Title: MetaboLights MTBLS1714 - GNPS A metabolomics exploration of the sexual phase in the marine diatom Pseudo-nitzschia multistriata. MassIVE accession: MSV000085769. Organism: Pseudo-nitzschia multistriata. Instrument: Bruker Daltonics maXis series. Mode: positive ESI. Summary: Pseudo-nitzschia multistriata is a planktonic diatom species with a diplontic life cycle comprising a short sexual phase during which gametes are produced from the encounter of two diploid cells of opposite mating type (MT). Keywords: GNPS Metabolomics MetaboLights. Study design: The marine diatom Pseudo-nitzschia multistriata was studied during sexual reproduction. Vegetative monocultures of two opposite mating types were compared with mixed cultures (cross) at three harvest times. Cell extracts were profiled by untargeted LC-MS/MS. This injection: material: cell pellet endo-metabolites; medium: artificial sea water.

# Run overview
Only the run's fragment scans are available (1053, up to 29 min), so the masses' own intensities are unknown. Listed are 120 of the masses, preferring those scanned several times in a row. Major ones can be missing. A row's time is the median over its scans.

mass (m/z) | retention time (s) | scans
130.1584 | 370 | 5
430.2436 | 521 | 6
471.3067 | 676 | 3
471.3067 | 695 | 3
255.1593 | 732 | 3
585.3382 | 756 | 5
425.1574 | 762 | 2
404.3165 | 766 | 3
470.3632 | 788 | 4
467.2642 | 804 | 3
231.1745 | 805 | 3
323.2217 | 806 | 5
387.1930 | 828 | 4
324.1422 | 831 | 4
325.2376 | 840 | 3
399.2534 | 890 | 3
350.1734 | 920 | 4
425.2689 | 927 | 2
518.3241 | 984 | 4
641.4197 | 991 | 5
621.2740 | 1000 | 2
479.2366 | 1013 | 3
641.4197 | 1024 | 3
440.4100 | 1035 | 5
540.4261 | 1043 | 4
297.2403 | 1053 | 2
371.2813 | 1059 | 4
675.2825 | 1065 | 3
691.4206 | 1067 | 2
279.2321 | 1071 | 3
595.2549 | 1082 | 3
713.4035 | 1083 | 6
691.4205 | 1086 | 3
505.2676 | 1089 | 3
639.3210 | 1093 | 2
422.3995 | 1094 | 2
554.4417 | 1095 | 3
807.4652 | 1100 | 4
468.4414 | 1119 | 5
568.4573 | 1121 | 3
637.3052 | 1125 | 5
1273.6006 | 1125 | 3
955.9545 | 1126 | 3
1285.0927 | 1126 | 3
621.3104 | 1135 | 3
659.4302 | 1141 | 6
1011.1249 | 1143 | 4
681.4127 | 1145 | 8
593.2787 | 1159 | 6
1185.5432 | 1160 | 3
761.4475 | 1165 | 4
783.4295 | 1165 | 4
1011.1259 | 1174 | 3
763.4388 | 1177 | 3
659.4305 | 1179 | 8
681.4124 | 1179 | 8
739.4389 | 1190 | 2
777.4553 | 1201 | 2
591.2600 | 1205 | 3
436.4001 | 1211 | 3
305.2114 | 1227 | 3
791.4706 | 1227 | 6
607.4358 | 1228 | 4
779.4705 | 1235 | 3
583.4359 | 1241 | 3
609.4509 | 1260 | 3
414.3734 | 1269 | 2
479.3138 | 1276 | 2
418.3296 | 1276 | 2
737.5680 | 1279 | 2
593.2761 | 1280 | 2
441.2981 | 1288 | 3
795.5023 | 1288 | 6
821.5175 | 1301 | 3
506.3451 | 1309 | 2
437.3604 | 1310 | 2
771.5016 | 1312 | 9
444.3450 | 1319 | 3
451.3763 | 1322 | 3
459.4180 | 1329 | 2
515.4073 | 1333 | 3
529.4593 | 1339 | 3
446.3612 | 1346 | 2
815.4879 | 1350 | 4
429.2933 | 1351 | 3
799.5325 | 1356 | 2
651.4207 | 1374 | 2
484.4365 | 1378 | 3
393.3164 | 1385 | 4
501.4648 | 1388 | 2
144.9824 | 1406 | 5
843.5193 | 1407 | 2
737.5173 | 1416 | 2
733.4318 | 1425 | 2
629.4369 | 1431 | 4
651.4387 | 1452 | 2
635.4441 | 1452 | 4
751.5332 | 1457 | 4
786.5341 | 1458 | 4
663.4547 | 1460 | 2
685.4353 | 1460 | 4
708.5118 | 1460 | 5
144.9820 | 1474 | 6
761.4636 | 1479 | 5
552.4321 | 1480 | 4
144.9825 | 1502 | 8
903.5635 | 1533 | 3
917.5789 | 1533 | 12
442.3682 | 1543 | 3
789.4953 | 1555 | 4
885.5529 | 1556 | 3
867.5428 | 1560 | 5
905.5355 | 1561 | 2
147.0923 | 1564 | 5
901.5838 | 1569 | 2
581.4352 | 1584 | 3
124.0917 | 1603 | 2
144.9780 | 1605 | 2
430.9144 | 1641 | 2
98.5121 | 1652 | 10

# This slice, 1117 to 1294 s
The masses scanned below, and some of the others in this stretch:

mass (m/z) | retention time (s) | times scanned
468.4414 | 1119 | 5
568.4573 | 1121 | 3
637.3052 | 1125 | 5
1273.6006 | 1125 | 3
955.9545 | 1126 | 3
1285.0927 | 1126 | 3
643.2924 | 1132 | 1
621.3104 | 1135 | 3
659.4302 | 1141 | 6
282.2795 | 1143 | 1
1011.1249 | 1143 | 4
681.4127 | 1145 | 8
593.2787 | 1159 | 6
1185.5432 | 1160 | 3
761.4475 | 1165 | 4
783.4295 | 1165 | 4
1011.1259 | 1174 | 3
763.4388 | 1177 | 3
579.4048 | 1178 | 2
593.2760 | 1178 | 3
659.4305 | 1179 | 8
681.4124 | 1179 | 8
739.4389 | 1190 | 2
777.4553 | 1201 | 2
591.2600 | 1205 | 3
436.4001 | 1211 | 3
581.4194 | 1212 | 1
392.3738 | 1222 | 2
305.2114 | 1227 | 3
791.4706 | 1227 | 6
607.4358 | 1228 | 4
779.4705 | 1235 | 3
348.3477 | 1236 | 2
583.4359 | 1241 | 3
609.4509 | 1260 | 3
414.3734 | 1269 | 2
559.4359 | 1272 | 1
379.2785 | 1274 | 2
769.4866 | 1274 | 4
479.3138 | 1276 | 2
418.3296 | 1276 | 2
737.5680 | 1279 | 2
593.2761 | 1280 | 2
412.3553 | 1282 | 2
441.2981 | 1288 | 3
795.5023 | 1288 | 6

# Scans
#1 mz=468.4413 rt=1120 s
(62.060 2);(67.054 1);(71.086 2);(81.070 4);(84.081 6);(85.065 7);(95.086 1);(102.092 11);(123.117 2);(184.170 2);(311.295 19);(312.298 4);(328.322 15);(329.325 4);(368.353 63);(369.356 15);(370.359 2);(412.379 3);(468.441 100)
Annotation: [M+H]+ of C29H57NO3; a weak lead is CCCCCCCCCCCCCCCCCC(=O)OCCN1C(C)(C)CC(O)CC1(C)C or something close to it. Estimated probability 0.69.
Fragment ions:
- 81.070 C6H9+
- 84.081 C5H10N+
- 85.065 C5H9O+
- 102.092 C5H12NO+
- 311.295 C20H39O2+
- 328.322 C20H42NO2+
- 368.353 C23H46NO2+
- 412.379 C25H50NO3+
- 468.441 precursor

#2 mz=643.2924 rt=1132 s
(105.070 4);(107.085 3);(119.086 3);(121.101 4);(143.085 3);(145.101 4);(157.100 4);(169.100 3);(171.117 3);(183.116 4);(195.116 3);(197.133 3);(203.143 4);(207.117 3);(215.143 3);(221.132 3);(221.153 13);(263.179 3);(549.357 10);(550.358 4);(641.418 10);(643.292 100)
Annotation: Low-mass fragments fit 171.117 C13H15+, 145.101 C11H13+, 143.085 C11H11+, 121.101 C9H13+, 119.086 C9H11+, 107.085 C8H11+, 105.070 C8H9+. No confident formula. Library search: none.

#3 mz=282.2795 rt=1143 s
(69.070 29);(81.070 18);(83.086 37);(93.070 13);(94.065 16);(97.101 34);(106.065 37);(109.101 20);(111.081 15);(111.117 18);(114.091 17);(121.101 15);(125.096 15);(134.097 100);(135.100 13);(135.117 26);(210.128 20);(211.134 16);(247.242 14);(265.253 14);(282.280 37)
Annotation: The ion is C18H36NO+. Estimated probability 1.00. Class: Fatty Acyls.
Fragment ions:
- 69.070 C5H9+
- 81.070 C6H9+
- 83.086 C6H11+
- 93.070 C7H9+
- 94.065 C6H8N+
- 97.101 C7H13+
- 109.101 C8H13+
- 111.081 C7H11O+
- 111.117 C8H15+
- 114.091 C6H12NO+
- 121.101 C9H13+
- 125.096 C8H13O+
- 135.117 C10H15+
- 247.242 C18H31+
- 265.253 C18H33O+
- 282.280 precursor

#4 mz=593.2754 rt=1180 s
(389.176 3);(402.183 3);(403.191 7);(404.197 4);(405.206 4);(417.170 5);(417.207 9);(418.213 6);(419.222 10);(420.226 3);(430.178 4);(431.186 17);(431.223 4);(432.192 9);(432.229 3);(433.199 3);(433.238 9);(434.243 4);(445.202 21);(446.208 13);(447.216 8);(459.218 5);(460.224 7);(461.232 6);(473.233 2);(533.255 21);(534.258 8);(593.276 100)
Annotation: Ion C35H37N4O5+, likely [M+H]+ of C35H36N4O5; structure open. Estimated probability 0.82. Class: Tetrapyrroles and derivatives.
Fragment ions:
- 404.197 C24H26N3O3+
- 418.213 C25H28N3O3+
- 432.192 C25H26N3O4+
- 432.229 C26H30N3O3+
- 433.199 C25H27N3O4+•
- 446.208 C26H28N3O4+
- 460.224 C27H30N3O4+
- 533.255 C33H33N4O3+
- 593.276 precursor

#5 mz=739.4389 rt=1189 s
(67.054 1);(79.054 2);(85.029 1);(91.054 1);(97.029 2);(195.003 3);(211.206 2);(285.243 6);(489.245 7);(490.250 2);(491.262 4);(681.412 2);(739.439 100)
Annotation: Best ion formula, uncertain: C41H64NaO10+. This scan alone may not settle the call. Estimated probability 0.75.
Fragment ions:
- 67.054 C5H7+
- 79.054 C6H7+
- 85.029 C4H5O2+
- 91.054 C7H7+
- 97.029 C5H5O2+
- 211.206 C14H27O+
- 285.243 C17H33O3+
- 489.245 C25H38NaO8+
- 491.262 C25H40NaO8+
- 739.439 precursor

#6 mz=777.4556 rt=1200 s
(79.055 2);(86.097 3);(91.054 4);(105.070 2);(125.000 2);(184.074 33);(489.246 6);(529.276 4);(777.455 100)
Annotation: Low-mass fragments fit 105.070 C8H9+, 91.054 C7H7+, 86.097 C5H12N+, 79.055 C6H7+. No confident formula. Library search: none.

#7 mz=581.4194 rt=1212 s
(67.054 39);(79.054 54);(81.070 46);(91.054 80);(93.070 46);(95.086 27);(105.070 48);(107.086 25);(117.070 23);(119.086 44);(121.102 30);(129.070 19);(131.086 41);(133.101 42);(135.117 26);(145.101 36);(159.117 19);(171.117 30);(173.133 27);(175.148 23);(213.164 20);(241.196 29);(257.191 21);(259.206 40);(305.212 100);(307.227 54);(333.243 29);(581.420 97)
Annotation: Tentative formulas, best first: C37H57O5+, score 0.88. Under C37H57O5+: peaks explained: 333.243 C21H33O3+, 307.227 C19H31O3+, 305.212 C19H29O3+, 259.206 C18H27O+, 257.191 C18H25O+, 241.196 C18H25+, 213.164 C16H21+, 175.148 C13H19+, 173.133 C13H17+, 171.117 C13H15+, 159.117 C12H15+, 145.101 C11H13+, 135.117 C10H15+, 133.101 C10H13+, 131.086 C10H11+, 129.070 C10H9+, 121.102 C9H13+, 119.086 C9H11+, 117.070 C9H9+, 107.086 C8H11+, 105.070 C8H9+, 95.086 C7H11+, 93.070 C7H9+, 91.054 C7H7+, 81.070 C6H9+, 79.054 C6H7+, 67.054 C5H7+. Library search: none. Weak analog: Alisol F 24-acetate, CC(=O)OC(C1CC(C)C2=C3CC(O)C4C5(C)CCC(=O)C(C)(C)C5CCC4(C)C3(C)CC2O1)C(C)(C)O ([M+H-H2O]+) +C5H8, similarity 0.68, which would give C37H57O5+.

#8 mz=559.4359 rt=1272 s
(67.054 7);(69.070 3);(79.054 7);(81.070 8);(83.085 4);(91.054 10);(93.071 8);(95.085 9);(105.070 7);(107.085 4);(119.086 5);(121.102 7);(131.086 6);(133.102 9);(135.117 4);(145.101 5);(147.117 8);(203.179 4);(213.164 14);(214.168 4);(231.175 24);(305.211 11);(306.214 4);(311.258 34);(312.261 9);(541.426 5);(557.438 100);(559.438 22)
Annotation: Best ion formula, uncertain: C35H59O5+.

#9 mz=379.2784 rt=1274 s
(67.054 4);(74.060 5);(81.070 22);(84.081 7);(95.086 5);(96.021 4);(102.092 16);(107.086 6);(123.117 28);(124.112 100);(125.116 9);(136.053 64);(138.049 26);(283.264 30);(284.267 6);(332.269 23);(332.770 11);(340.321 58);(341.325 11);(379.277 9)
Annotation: Low-mass fragments fit 124.112 C8H14N+, 123.117 C9H15+, 107.086 C8H11+, 102.092 C5H12NO+, 84.081 C5H10N+, 81.070 C6H9+, 74.060 C3H8NO+. No confident formula. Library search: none.

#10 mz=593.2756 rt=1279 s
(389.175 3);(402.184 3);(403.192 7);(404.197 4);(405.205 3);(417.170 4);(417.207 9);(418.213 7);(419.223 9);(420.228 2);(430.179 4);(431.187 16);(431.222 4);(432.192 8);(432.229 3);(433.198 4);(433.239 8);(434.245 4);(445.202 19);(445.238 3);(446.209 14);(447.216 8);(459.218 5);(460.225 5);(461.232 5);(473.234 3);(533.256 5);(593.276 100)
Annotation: Ion C35H37N4O5+, likely [M+H]+ of C35H36N4O5; structure open. Estimated probability 0.82. Class: Tetrapyrroles and derivatives.
Fragment ions:
- 404.197 C24H26N3O3+
- 418.213 C25H28N3O3+
- 432.229 C26H30N3O3+
- 433.198 C25H27N3O4+•
- 446.209 C26H28N3O4+
- 460.225 C27H30N3O4+
- 533.256 C33H33N4O3+
- 593.276 precursor

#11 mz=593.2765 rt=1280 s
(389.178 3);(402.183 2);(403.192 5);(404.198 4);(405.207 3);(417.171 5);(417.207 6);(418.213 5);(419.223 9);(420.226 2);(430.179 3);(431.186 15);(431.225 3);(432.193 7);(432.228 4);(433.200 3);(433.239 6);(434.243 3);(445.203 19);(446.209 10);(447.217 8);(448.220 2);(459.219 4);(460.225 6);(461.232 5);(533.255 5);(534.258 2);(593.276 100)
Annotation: Ion C35H37N4O5+, likely [M+H]+ of C35H36N4O5; structure open. Estimated probability 0.82. Class: Tetrapyrroles and derivatives.
Fragment ions:
- 389.178 C26H21N4+
- 404.198 C24H26N3O3+
- 418.213 C25H28N3O3+
- 431.225 C29H27N4+
- 432.193 C25H26N3O4+
- 432.228 C26H30N3O3+
- 446.209 C26H28N3O4+
- 461.232 C29H33O5+
- 533.255 C33H33N4O3+
- 593.276 precursor

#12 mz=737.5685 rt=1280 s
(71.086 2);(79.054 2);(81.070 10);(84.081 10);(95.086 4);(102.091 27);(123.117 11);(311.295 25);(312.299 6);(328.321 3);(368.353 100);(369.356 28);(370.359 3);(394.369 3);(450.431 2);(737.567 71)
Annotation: Low-mass fragments fit 123.117 C9H15+, 84.081 C5H10N+, 81.070 C6H9+. No confident formula. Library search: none.

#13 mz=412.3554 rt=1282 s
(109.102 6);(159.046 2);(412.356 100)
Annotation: [M+Na]+ of C26H47NO; a weak lead is N-octyloctadeca-9,12,15-trienamide, CCC=CCC=CCC=CCCCCCCCC(=O)NCCCCCCCC or something close to it. Estimated probability 0.51. Class: Fatty Acyls. This ion alone may not settle the call.
Fragment ions:
- 109.102 C8H13+
- 412.356 precursor

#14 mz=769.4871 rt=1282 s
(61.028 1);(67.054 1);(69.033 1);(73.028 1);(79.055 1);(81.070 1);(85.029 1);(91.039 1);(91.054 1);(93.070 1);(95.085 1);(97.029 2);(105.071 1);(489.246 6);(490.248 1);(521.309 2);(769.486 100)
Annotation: Low-mass fragments fit 105.071 C8H9+, 97.029 C5H5O2+, 95.085 C7H11+, 93.070 C7H9+, 91.054 C7H7+, 91.039 C3H7O3+, 85.029 C4H5O2+, 81.070 C6H9+, 79.055 C6H7+, 73.028 C3H5O2+, 67.054 C5H7+, 61.028 C2H5O2+. Possible markers: 91.054 (benzyl or tropylium). No confident formula. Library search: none.

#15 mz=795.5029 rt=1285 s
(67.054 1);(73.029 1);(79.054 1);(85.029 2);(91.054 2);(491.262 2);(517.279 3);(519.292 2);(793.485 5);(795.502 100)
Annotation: Low-mass fragments fit 91.054 C7H7+, 85.029 C4H5O2+, 79.054 C6H7+, 73.029 C3H5O2+, 67.054 C5H7+. Possible markers: 91.054 (benzyl or tropylium). No confident formula. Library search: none.

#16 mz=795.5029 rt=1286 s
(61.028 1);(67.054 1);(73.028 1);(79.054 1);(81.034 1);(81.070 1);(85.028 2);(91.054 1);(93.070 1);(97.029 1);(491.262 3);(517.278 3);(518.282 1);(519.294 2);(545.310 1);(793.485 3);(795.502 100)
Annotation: Low-mass fragments fit 97.029 C5H5O2+, 93.070 C7H9+, 91.054 C7H7+, 85.028 C4H5O2+, 81.070 C6H9+, 81.034 C5H5O+, 79.054 C6H7+, 73.028 C3H5O2+, 67.054 C5H7+, 61.028 C2H5O2+. Possible markers: 91.054 (benzyl or tropylium). No confident formula. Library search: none.

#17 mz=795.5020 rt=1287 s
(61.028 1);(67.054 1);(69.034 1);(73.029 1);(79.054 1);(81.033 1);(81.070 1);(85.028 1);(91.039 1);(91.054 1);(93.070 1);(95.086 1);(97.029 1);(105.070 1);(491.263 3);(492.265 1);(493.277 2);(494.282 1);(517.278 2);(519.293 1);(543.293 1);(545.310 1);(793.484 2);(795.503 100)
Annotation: Low-mass fragments fit 105.070 C8H9+, 97.029 C5H5O2+, 95.086 C7H11+, 93.070 C7H9+, 91.054 C7H7+, 91.039 C3H7O3+, 85.028 C4H5O2+, 81.070 C6H9+, 79.054 C6H7+, 73.029 C3H5O2+, 69.034 C4H5O+, 67.054 C5H7+, 61.028 C2H5O2+. Possible markers: 91.054 (benzyl or tropylium). No confident formula. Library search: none.

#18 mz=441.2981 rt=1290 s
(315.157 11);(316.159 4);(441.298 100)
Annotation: [M+Na]+ of C26H42O4; probably Diisononyl phthalate, CC(C)CCCCCCOC(=O)c1ccccc1C(=O)OCCCCCCC(C)C or a near isomer. Estimated probability 0.74. Class: Benzene and substituted derivatives.
Fragment ions:
- 315.157 C17H24NaO4+
- 441.298 precursor

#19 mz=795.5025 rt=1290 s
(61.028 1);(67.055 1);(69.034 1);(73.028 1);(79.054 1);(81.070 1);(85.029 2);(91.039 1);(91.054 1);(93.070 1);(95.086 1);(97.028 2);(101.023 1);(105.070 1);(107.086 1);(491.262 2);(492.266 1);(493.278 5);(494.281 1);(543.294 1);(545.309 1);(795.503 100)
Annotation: Low-mass fragments fit 107.086 C8H11+, 105.070 C8H9+, 101.023 C4H5O3+, 95.086 C7H11+, 93.070 C7H9+, 91.054 C7H7+, 91.039 C3H7O3+, 85.029 C4H5O2+, 81.070 C6H9+, 79.054 C6H7+, 73.028 C3H5O2+, 69.034 C4H5O+, 67.055 C5H7+, 61.028 C2H5O2+. Possible markers: 91.054 (benzyl or tropylium). No confident formula. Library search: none.

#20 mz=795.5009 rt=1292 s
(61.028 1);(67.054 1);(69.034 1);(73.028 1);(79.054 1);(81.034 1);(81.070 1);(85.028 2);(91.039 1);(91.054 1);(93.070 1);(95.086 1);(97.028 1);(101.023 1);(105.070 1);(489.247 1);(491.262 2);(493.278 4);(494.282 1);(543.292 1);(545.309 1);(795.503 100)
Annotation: Low-mass fragments fit 105.070 C8H9+, 101.023 C4H5O3+, 95.086 C7H11+, 93.070 C7H9+, 91.054 C7H7+, 91.039 C3H7O3+, 85.028 C4H5O2+, 81.070 C6H9+, 81.034 C5H5O+, 79.054 C6H7+, 73.028 C3H5O2+, 69.034 C4H5O+, 67.054 C5H7+, 61.028 C2H5O2+. Possible markers: 91.054 (benzyl or tropylium). No confident formula. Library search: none.

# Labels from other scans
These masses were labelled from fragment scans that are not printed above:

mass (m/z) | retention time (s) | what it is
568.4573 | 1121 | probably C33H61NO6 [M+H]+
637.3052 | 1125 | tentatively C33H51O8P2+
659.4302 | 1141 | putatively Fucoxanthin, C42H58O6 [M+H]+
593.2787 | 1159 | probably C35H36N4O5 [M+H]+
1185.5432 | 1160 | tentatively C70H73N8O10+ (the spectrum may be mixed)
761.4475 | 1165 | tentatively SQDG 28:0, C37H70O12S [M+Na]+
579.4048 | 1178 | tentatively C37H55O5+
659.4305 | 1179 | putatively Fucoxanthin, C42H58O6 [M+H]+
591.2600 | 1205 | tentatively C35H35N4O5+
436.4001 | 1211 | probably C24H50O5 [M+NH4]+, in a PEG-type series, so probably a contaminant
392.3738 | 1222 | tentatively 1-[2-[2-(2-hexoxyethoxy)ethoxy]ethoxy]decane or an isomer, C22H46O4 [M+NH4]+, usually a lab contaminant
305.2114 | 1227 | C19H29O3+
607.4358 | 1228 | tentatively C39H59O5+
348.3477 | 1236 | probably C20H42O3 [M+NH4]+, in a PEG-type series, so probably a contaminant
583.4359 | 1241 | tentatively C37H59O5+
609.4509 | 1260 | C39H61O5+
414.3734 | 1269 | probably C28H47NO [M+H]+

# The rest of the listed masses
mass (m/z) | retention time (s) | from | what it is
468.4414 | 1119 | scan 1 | tentatively CCCCCCCCCCCCCCCCCC(=O)OCCN1C(C)(C)CC(O)CC1(C)C or an isomer, C29H57NO3 [M+H]+, usually a lab contaminant
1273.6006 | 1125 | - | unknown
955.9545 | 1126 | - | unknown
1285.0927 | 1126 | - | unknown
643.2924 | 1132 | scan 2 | unknown
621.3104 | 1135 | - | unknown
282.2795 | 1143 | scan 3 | C18H36NO+
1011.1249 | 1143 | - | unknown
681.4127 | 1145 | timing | probably [M+Na]+ of the molecule that gives 659.4302 (putatively Fucoxanthin)
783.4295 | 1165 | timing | probably [M+2Na-H]+ of the molecule that gives 761.4475 (tentatively SQDG 28:0)
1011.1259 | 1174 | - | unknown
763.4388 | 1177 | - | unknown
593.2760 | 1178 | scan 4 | probably C35H36N4O5 [M+H]+
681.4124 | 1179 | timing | probably [M+Na]+ of the molecule that gives 659.4305 (putatively Fucoxanthin)
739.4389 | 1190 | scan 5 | tentatively C41H64NaO10+
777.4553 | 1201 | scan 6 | unknown
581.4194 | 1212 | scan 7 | unknown
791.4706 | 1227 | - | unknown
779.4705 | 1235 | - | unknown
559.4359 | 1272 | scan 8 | tentatively C35H59O5+
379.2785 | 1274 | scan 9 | unknown
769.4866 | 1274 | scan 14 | unknown
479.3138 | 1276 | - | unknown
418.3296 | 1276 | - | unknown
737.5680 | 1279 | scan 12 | unknown
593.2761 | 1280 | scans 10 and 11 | probably C35H36N4O5 [M+H]+
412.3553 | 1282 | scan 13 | tentatively N-octyloctadeca-9,12,15-trienamide or an isomer, C26H47NO [M+Na]+
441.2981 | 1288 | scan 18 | likely Diisononyl phthalate or an isomer, C26H42O4 [M+Na]+, usually a lab contaminant
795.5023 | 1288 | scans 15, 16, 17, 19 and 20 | unknown

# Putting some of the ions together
- At 1141 s, 2 masses probably come from one molecule, putatively Fucoxanthin (C42H58O6): 659.4302 [M+H]+ and 681.4127 [M+Na]+.
- At 1165 s, 2 masses probably come from one molecule, tentatively SQDG 28:0 (C37H70O12S): 761.4475 [M+Na]+ and 783.4295 [M+2Na-H]+.
- At 1179 s, 2 masses probably come from one molecule, putatively Fucoxanthin (C42H58O6): 659.4305 [M+H]+ and 681.4124 [M+Na]+.